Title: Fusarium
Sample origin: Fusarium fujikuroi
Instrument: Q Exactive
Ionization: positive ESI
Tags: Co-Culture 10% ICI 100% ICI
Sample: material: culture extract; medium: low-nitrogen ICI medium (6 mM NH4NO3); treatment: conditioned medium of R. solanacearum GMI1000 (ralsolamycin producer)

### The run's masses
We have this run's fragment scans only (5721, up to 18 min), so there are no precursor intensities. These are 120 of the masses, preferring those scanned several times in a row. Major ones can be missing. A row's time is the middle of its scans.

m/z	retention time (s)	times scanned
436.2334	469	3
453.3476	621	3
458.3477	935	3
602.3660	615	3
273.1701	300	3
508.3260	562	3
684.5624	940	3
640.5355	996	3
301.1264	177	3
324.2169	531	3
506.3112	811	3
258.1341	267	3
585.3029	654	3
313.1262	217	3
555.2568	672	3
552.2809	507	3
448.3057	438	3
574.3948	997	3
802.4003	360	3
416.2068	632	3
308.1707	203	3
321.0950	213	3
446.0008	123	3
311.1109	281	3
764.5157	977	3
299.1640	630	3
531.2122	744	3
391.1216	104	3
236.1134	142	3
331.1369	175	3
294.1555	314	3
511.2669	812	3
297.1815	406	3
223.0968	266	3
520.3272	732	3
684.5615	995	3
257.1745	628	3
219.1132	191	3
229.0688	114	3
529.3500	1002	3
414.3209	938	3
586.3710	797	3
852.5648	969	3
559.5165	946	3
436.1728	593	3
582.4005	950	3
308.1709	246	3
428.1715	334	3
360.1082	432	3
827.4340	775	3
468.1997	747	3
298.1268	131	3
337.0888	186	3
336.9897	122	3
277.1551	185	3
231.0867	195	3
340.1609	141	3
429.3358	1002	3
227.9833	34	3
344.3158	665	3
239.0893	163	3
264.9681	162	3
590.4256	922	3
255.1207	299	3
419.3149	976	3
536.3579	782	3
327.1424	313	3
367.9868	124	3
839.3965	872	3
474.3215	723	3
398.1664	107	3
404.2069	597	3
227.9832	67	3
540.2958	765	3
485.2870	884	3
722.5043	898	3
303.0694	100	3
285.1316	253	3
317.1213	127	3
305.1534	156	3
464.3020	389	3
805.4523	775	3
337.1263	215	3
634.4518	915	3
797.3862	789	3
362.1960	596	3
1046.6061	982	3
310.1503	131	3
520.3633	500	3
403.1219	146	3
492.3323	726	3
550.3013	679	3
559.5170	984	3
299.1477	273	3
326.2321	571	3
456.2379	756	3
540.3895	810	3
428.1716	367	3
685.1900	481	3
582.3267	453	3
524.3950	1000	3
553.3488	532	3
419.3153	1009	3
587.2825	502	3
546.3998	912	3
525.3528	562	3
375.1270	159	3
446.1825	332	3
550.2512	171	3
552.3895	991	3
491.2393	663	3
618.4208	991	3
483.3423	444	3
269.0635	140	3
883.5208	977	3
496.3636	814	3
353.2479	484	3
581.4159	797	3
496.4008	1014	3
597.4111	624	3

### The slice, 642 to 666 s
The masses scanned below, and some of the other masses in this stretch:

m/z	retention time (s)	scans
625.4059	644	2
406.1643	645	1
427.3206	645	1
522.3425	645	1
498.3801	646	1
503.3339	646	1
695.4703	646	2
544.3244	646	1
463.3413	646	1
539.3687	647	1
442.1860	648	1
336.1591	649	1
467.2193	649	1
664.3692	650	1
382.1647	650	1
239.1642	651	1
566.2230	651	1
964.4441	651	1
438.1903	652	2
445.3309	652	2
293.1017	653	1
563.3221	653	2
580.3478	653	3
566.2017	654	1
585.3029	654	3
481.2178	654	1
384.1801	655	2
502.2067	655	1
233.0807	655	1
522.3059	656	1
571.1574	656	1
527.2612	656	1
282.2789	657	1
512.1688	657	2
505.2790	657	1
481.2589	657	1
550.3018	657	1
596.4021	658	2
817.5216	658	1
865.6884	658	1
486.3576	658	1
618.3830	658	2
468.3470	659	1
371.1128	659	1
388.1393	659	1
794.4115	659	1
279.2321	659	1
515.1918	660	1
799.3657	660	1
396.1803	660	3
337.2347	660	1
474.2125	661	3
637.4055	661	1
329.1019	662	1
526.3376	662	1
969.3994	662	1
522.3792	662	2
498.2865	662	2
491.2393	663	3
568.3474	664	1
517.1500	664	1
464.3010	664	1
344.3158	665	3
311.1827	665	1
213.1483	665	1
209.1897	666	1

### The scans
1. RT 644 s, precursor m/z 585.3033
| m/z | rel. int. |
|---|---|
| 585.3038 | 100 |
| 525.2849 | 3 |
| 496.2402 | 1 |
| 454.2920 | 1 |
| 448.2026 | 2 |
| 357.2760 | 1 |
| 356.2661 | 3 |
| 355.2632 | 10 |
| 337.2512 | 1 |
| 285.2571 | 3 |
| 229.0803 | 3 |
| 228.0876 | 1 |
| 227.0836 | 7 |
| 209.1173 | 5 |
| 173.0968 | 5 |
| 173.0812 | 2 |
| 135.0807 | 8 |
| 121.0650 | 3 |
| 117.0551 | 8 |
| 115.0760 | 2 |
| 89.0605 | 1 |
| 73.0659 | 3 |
Precursor loses C2H4O2 to 525.2849. Likely formula C31H46O9 ([M+Na]+, ion C31H46NaO9+). This ion alone may not settle the call. Confidence 0.80.

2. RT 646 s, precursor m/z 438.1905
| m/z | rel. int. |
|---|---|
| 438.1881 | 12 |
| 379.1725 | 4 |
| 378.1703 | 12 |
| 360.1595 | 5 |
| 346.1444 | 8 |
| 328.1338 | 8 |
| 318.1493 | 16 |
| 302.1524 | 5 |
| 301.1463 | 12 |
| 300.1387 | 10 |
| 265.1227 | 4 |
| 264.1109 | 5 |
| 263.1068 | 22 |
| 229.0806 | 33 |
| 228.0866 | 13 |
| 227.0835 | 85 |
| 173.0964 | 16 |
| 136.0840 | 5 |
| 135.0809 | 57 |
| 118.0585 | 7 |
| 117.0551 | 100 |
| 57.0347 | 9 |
Precursor loses C2H4O2 to 378.1703. Likely formula C25H27NO6 ([M+H]+, ion C25H28NO6+). A better scan would help confirm this. Confidence 0.72.

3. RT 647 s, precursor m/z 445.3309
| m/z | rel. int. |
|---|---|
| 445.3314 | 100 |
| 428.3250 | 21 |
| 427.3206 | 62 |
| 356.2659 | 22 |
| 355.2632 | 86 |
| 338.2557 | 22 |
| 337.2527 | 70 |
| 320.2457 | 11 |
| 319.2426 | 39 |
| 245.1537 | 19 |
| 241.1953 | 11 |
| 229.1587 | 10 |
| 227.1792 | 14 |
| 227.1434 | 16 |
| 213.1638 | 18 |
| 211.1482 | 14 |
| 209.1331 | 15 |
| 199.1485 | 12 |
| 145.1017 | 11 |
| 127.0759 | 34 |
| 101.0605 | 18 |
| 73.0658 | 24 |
Best ion formula, uncertain: C28H45O4+. Confidence 0.89. Class: Steroids and steroid derivatives.

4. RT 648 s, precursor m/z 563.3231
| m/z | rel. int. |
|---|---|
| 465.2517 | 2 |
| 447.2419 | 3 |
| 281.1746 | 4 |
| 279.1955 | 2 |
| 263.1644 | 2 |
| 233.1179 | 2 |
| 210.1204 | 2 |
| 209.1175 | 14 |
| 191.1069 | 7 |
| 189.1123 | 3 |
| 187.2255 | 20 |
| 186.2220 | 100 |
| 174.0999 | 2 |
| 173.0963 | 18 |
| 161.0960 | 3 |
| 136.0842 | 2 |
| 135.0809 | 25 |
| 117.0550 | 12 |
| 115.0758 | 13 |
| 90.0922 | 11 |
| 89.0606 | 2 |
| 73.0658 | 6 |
Elutes with scan 1, and together they fit one molecule, C31H46O9, as [M+Na]+ there and [M+H]+ here. That would make the ion C31H47O9+.

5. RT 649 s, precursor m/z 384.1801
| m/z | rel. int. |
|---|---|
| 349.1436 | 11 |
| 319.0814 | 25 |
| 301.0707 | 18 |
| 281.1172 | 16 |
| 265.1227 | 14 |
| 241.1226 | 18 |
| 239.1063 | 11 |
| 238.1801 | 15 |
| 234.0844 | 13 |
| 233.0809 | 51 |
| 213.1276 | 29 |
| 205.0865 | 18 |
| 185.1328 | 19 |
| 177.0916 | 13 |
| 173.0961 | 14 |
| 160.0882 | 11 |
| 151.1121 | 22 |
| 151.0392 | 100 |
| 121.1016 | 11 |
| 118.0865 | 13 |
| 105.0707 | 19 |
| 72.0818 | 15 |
Best ion formula, uncertain: C22H26NO5+. Confidence 0.84.

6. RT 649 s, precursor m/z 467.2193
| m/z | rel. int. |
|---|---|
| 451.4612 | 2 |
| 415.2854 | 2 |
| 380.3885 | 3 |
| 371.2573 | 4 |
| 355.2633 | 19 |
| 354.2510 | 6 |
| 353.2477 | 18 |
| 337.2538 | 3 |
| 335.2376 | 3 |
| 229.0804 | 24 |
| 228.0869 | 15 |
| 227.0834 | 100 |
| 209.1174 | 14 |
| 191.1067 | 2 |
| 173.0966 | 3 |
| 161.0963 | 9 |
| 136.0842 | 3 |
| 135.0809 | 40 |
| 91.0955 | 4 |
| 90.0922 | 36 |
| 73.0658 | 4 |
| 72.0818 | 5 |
Likely formula C25H35ClO6 ([M+H]+, ion C25H36ClO6+). Confidence 0.92. Class: Benzene and substituted derivatives.
Possible structures for C25H35ClO6 [M+H]+ (probability): CC(C)(c1ccc(OCC(O)CCl)cc1)c1ccc(OCC(O)COCCCCO)cc1: 0.16; CCOCCOCC(O)COc1ccc(C(C)(C)c2ccc(OCC(O)CCl)cc2)cc1 (in silico): 0.03; COCC(C)OCC(O)COc1ccc(C(C)(C)c2ccc(OCC(O)CCl)cc2)cc1 (in silico): 0.03; none of these: 0.78

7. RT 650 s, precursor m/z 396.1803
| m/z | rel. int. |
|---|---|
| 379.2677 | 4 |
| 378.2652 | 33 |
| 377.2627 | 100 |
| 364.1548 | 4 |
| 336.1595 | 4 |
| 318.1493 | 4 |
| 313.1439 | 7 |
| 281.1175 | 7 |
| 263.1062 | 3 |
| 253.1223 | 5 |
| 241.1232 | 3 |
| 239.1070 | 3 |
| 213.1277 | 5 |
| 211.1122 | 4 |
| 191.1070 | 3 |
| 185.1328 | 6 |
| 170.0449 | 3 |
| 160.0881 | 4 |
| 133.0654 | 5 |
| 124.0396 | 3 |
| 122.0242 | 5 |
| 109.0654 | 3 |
Best ion formula, uncertain: C23H26NO5+. Much of the strong signal is not assigned to this ion.

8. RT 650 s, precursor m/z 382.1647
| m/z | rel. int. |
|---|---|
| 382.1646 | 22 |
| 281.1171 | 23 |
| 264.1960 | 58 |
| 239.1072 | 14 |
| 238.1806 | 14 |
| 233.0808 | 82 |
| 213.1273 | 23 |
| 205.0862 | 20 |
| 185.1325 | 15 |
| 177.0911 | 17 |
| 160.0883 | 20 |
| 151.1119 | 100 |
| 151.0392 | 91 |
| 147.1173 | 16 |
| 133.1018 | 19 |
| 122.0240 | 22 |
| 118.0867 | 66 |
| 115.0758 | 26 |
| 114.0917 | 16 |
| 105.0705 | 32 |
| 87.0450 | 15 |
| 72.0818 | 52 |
Best ion formula, uncertain: C22H24NO5+. Confidence 0.77.

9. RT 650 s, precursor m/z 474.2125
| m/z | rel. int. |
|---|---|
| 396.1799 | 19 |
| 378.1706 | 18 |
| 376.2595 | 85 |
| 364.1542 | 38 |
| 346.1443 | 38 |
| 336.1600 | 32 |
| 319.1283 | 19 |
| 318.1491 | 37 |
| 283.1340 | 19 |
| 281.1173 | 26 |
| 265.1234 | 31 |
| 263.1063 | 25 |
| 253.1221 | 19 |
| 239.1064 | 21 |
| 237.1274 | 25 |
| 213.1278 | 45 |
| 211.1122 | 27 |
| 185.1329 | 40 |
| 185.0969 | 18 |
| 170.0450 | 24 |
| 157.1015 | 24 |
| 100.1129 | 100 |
Best ion formula, uncertain: C25H32NO8+. Confidence 0.59.

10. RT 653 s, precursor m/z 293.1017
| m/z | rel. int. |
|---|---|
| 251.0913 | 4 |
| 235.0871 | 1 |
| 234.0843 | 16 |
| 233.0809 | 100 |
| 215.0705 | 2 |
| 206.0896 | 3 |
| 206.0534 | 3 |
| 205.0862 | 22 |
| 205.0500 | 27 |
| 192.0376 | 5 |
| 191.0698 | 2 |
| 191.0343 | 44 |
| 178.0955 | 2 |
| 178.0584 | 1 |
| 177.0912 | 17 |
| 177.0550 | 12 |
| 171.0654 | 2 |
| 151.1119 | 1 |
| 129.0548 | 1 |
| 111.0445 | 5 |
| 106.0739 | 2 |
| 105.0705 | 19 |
Likely formula C15H16O6 ([M+H]+, ion C15H17O6+). Confidence 1.00.

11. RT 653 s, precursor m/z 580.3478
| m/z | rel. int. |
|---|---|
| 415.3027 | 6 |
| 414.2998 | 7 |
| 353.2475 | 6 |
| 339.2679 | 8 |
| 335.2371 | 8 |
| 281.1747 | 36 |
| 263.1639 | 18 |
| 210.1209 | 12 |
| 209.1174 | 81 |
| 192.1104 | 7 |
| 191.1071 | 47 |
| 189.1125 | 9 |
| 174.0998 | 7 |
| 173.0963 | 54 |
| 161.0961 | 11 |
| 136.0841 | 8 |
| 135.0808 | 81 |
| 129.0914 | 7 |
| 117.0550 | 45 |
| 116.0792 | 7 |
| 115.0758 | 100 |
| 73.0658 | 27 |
Appears at about the same time as scan 1, and the two masses fit one molecule, C31H46O9, as [M+Na]+ there and [M+NH4]+ here. So this ion is probably C31H50NO9+.

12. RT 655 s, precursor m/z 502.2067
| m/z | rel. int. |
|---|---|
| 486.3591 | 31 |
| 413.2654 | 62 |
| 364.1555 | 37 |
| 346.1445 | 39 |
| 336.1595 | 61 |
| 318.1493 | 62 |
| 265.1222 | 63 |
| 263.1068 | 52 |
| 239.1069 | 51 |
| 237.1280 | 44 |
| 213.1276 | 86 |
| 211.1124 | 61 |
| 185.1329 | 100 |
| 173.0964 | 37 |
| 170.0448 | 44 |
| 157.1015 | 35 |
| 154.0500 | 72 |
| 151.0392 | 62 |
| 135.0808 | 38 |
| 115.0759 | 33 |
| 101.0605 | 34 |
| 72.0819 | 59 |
Likely formula C26H31NO9 ([M+H]+, ion C26H32NO9+). Confidence 0.91.

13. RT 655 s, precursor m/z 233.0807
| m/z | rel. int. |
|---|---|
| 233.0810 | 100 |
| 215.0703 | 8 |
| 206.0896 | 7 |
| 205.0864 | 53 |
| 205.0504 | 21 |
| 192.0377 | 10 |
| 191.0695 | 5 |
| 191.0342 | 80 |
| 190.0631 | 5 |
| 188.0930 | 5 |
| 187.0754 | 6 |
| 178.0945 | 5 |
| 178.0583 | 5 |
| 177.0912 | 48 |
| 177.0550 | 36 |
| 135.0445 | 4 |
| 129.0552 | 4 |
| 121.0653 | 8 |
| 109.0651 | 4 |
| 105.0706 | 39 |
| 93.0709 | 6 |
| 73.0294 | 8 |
The ion is C13H13O4+. Confidence 1.00.

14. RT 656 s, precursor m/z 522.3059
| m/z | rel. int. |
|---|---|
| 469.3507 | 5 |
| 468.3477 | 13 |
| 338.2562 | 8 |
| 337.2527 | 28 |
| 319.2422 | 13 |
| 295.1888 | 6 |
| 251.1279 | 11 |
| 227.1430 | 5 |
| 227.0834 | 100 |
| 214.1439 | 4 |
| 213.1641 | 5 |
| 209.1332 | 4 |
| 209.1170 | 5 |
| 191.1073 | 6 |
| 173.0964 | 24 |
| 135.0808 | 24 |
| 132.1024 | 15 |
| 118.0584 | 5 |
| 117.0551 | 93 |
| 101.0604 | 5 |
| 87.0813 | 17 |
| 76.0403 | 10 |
Best ion formula, uncertain: C28H44NO8+. This ion alone may not settle the call. Confidence 0.89.

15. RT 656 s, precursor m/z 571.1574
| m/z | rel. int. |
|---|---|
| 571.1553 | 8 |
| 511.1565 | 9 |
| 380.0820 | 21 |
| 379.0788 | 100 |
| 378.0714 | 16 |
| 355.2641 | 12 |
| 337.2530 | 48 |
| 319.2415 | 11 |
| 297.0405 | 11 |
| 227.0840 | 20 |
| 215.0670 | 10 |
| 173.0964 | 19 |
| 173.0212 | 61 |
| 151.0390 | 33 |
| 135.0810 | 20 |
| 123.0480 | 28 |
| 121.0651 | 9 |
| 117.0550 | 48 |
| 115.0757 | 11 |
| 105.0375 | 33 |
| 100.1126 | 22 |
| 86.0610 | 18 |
Low-mass fragments fit 135.0810 C9H11O+, 117.0550 C5H9O3+, 115.0757 C6H11O2+, 100.1126 C6H14N+, 86.0610 C4H8NO+.

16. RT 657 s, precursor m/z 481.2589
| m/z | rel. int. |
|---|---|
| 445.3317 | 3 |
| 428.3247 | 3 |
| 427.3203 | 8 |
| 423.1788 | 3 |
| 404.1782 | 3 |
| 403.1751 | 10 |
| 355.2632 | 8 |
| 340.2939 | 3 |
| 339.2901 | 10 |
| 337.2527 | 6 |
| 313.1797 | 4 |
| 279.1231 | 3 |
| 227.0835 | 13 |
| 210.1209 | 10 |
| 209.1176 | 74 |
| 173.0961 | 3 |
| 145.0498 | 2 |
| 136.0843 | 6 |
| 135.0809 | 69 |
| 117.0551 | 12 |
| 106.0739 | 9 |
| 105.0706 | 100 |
Likely formula C29H36O6 ([M+H]+, ion C29H37O6+). Confidence 0.94. Class: Benzene and substituted derivatives.

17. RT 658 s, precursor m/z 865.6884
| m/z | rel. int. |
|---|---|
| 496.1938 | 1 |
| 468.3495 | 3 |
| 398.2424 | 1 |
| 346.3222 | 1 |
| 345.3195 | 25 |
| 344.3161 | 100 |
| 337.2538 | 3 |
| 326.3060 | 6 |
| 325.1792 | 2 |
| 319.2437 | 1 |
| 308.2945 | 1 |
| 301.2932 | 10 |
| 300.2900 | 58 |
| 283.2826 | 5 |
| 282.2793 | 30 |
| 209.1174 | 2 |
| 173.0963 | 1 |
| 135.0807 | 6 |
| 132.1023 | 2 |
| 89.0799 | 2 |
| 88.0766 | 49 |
Low-mass fragments fit 135.0807 C9H11O+, 88.0766 C4H10NO+.

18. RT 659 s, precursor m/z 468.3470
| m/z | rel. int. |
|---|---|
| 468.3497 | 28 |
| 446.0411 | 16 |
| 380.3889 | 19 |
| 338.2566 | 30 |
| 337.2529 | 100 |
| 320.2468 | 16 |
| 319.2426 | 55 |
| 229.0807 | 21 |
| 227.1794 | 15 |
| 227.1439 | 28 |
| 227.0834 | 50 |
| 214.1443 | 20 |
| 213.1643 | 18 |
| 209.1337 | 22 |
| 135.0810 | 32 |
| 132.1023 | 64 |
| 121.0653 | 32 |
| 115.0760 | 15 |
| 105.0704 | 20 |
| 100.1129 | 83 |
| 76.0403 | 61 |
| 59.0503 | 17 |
The ion is C30H46NO3+. This ion alone may not settle the call. Confidence 0.95.

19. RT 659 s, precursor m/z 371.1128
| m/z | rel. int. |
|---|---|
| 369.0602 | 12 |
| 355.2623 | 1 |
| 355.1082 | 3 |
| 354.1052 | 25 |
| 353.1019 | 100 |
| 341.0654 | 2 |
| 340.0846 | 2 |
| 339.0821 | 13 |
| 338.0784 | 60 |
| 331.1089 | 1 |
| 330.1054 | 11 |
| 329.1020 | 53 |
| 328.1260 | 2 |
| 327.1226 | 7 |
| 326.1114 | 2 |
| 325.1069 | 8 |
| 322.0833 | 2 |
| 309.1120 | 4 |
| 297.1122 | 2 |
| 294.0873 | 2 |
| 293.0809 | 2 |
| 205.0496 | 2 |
Likely formula C20H18O7 ([M+H]+, ion C20H19O7+). Confidence 0.91.

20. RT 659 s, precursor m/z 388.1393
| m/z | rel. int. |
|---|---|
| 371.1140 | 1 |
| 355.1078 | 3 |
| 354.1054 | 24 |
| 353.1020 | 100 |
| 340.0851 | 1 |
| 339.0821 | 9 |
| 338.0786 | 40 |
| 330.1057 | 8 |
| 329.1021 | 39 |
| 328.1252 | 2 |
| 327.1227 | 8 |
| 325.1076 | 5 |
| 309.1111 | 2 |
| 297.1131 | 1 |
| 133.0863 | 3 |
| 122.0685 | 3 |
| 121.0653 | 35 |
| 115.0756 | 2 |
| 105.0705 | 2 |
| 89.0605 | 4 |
Appears at about the same time as scan 19, and together they fit one molecule, C20H18O7, as [M+H]+ there and [M+NH4]+ here. That would make the ion C20H22NO7+.

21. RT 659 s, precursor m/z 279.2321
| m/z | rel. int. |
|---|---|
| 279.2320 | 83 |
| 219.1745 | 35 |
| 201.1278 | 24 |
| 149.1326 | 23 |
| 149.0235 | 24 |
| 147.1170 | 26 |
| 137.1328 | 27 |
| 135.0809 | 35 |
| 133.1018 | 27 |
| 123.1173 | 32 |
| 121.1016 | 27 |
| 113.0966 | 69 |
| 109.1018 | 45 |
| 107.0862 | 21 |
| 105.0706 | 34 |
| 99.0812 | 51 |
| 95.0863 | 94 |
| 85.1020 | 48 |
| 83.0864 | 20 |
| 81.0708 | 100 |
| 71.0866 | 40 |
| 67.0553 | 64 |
The ion is C18H31O2+. Confidence 1.00.

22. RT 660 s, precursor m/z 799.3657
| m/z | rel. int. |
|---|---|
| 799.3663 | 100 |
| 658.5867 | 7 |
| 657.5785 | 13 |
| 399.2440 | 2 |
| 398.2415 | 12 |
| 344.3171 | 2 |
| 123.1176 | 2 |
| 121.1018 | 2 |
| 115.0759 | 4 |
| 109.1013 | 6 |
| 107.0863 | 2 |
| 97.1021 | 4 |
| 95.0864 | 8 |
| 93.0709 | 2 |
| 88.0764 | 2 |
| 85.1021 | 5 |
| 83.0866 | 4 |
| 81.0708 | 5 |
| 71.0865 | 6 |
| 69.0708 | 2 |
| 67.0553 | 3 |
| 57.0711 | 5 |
Likely formula C44H56O12 ([M+Na]+, ion C44H56NaO12+). This ion alone may not settle the call. Confidence 0.78.

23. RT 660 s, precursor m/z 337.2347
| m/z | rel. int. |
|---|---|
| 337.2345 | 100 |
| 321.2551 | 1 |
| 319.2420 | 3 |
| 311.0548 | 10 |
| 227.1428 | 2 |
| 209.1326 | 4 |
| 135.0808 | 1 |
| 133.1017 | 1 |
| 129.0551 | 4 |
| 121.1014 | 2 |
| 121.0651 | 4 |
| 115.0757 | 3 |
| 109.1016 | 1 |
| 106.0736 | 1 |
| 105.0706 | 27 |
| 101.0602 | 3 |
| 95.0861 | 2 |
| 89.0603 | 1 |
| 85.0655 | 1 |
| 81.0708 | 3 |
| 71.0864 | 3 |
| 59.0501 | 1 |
Likely formula C18H34O4 ([M+Na]+, ion C18H34NaO4+). Confidence 0.91.

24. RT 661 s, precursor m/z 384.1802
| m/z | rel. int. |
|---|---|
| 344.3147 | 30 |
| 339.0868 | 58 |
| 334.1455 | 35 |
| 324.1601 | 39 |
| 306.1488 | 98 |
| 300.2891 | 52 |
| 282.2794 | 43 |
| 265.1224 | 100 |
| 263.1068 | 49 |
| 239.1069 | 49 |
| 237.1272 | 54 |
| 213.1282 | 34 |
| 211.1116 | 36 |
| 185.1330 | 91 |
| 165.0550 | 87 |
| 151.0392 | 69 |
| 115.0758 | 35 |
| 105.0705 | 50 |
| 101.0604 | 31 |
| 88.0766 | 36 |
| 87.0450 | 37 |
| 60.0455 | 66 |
The ion is C22H26NO5+. Confidence 0.99.

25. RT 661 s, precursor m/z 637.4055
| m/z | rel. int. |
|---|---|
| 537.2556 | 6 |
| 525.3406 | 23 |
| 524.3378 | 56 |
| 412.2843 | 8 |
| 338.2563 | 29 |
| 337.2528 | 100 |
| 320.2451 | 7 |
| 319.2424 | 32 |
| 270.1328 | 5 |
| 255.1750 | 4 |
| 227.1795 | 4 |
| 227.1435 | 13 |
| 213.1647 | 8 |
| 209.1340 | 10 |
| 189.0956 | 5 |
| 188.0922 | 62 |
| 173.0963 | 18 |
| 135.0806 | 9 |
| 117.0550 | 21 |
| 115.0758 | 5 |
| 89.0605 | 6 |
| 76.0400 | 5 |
Likely formula C34H56N2O9 ([M+H]+, ion C34H57N2O9+). Confidence 0.71.
Possible structures for C34H56N2O9 [M+H]+ (probability): CCC(C)C(NC(=O)C(CC(=O)O)NC(=O)CCC(C)C1CCC2C3C(O)CC4CC(O)CCC4(C)C3CC(O)C12C)C(=O)O (in silico): 0.05; CCC(C)C(NC(=O)CCC(C)C1CCC2C3C(O)CC4CC(O)CCC4(C)C3CC(O)C12C)C(=O)NC(CC(=O)O)C(=O)O (in silico): 0.05; none of these: 0.90

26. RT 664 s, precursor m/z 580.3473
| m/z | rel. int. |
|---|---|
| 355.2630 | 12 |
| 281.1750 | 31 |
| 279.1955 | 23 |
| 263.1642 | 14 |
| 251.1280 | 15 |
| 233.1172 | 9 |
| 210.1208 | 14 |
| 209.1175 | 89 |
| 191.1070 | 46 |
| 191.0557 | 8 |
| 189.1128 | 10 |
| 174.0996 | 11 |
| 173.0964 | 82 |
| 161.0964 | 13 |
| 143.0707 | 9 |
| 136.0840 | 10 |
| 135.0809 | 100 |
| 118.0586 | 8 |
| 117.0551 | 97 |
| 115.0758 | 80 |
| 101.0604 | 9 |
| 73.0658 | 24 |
This mass peaks at the same time as that of scan 1, and together they fit one molecule, C31H46O9, as [M+Na]+ there and [M+NH4]+ here. So this ion is probably C31H50NO9+.

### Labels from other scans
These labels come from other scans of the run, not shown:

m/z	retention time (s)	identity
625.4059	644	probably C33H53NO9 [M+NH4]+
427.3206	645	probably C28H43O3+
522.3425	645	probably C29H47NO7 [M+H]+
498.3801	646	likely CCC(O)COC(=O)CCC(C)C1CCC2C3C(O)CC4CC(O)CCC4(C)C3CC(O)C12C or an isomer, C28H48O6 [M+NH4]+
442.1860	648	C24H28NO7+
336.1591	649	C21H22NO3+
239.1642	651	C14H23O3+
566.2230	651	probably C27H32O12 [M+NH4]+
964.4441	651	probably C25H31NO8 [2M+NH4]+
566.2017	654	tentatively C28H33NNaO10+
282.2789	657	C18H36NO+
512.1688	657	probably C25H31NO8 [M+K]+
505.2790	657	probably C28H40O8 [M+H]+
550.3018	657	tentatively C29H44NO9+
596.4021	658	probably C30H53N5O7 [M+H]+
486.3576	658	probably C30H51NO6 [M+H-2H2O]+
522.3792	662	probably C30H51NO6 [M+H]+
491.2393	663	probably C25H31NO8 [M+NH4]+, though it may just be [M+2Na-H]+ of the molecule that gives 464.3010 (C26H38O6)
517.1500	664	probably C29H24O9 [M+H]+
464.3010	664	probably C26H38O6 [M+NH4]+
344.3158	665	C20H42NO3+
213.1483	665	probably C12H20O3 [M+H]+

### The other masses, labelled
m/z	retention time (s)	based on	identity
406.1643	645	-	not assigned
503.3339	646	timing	probably [M+Na]+ of the molecule that gives 498.3801 (C28H48O6)
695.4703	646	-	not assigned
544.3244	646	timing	probably [M+Na]+ of the molecule that gives 522.3425 (C29H47NO7)
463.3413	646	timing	probably [M+H-H2O]+ of the molecule that gives 498.3801 (C28H48O6)
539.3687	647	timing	probably [M+NH4]+ of the molecule that gives 522.3425 (C29H47NO7)
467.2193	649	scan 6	probably C25H35ClO6 [M+H]+
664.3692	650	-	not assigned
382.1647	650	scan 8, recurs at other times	tentatively C22H24NO5+ (perhaps background, or a peak's tail)
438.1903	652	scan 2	probably C25H27NO6 [M+H]+
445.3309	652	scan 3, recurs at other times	tentatively C28H45O4+ (perhaps background, or a peak's tail)
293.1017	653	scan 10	probably C15H16O6 [M+H]+
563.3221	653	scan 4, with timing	probably [M+H]+ of the molecule that gives 580.3478 (C31H46O9)
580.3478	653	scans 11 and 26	probably C31H46O9 [M+NH4]+
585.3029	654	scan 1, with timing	probably [M+Na]+ of the molecule that gives 580.3478 (C31H46O9)
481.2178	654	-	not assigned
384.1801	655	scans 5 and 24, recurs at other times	tentatively C22H26NO5+ (perhaps background, or a peak's tail)
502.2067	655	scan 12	probably C26H31NO9 [M+H]+
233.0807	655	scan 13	C13H13O4+
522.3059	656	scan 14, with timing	probably [M+NH4]+ of the molecule that gives 505.2790 (C28H40O8)
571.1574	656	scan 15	not assigned
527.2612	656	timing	probably [M+Na]+ of the molecule that gives 505.2790 (C28H40O8)
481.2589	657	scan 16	probably C29H36O6 [M+H]+
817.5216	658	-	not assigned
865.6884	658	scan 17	not assigned
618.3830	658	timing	probably [M+Na]+ of the molecule that gives 596.4021 (C30H53N5O7)
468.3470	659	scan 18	probably C30H46NO3+
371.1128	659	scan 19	probably C20H18O7 [M+H]+
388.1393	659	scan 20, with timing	probably [M+NH4]+ of the molecule that gives 371.1128 (C20H18O7)
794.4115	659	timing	probably [M+NH4]+ of the molecule that gives 799.3657 (C44H56O12)
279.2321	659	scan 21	C18H31O2+
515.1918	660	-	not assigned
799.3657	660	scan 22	probably C44H56O12 [M+Na]+
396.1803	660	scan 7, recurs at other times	tentatively C23H26NO5+ (the spectrum may be mixed) (perhaps background, or a peak's tail)
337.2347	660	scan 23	probably C18H34O4 [M+Na]+
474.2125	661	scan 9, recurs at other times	tentatively C25H32NO8+ (perhaps background, or a peak's tail)
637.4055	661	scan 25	probably C34H56N2O9 [M+H]+
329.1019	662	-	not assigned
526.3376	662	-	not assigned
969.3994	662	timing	probably [2M+Na]+ of the molecule that gives 512.1688 (C25H31NO8)
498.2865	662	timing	probably [M+NH4]+ of the molecule that gives 481.2589 (C29H36O6)
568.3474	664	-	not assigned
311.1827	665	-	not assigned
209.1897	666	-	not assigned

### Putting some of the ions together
- At 645 s, 3 masses probably come from one molecule, C29H47NO7: 522.3425 [M+H]+, 544.3244 [M+Na]+ and 539.3687 [M+NH4]+.
- At 646 s, 3 masses probably come from one molecule, likely CCC(O)COC(=O)CCC(C)C1CCC2C3C(O)CC4CC(O)CCC4(C)C3CC(O)C12C or an isomer (C28H48O6): 498.3801 [M+NH4]+, 503.3339 [M+Na]+ and 463.3413 [M+H-H2O]+.
- At 653 s, 3 masses probably come from one molecule, C31H46O9: 580.3478 [M+NH4]+, 563.3221 [M+H]+ and 585.3029 [M+Na]+.
- At 657 s, 2 masses probably come from one molecule, C25H31NO8: 512.1688 [M+K]+ and 969.3994 [2M+Na]+.
- At 657 s, 3 masses probably come from one molecule, C28H40O8: 505.2790 [M+H]+, 527.2612 [M+Na]+ and 522.3059 [M+NH4]+.
- At 657 s, 2 masses probably come from one molecule, C29H36O6: 481.2589 [M+H]+ and 498.2865 [M+NH4]+.
- At 658 s, 2 masses probably come from one molecule, C30H53N5O7: 596.4021 [M+H]+ and 618.3830 [M+Na]+.
- At 659 s, 2 masses probably come from one molecule, C20H18O7: 371.1128 [M+H]+ and 388.1393 [M+NH4]+.
- At 660 s, 2 masses probably come from one molecule, C44H56O12: 799.3657 [M+Na]+ and 794.4115 [M+NH4]+.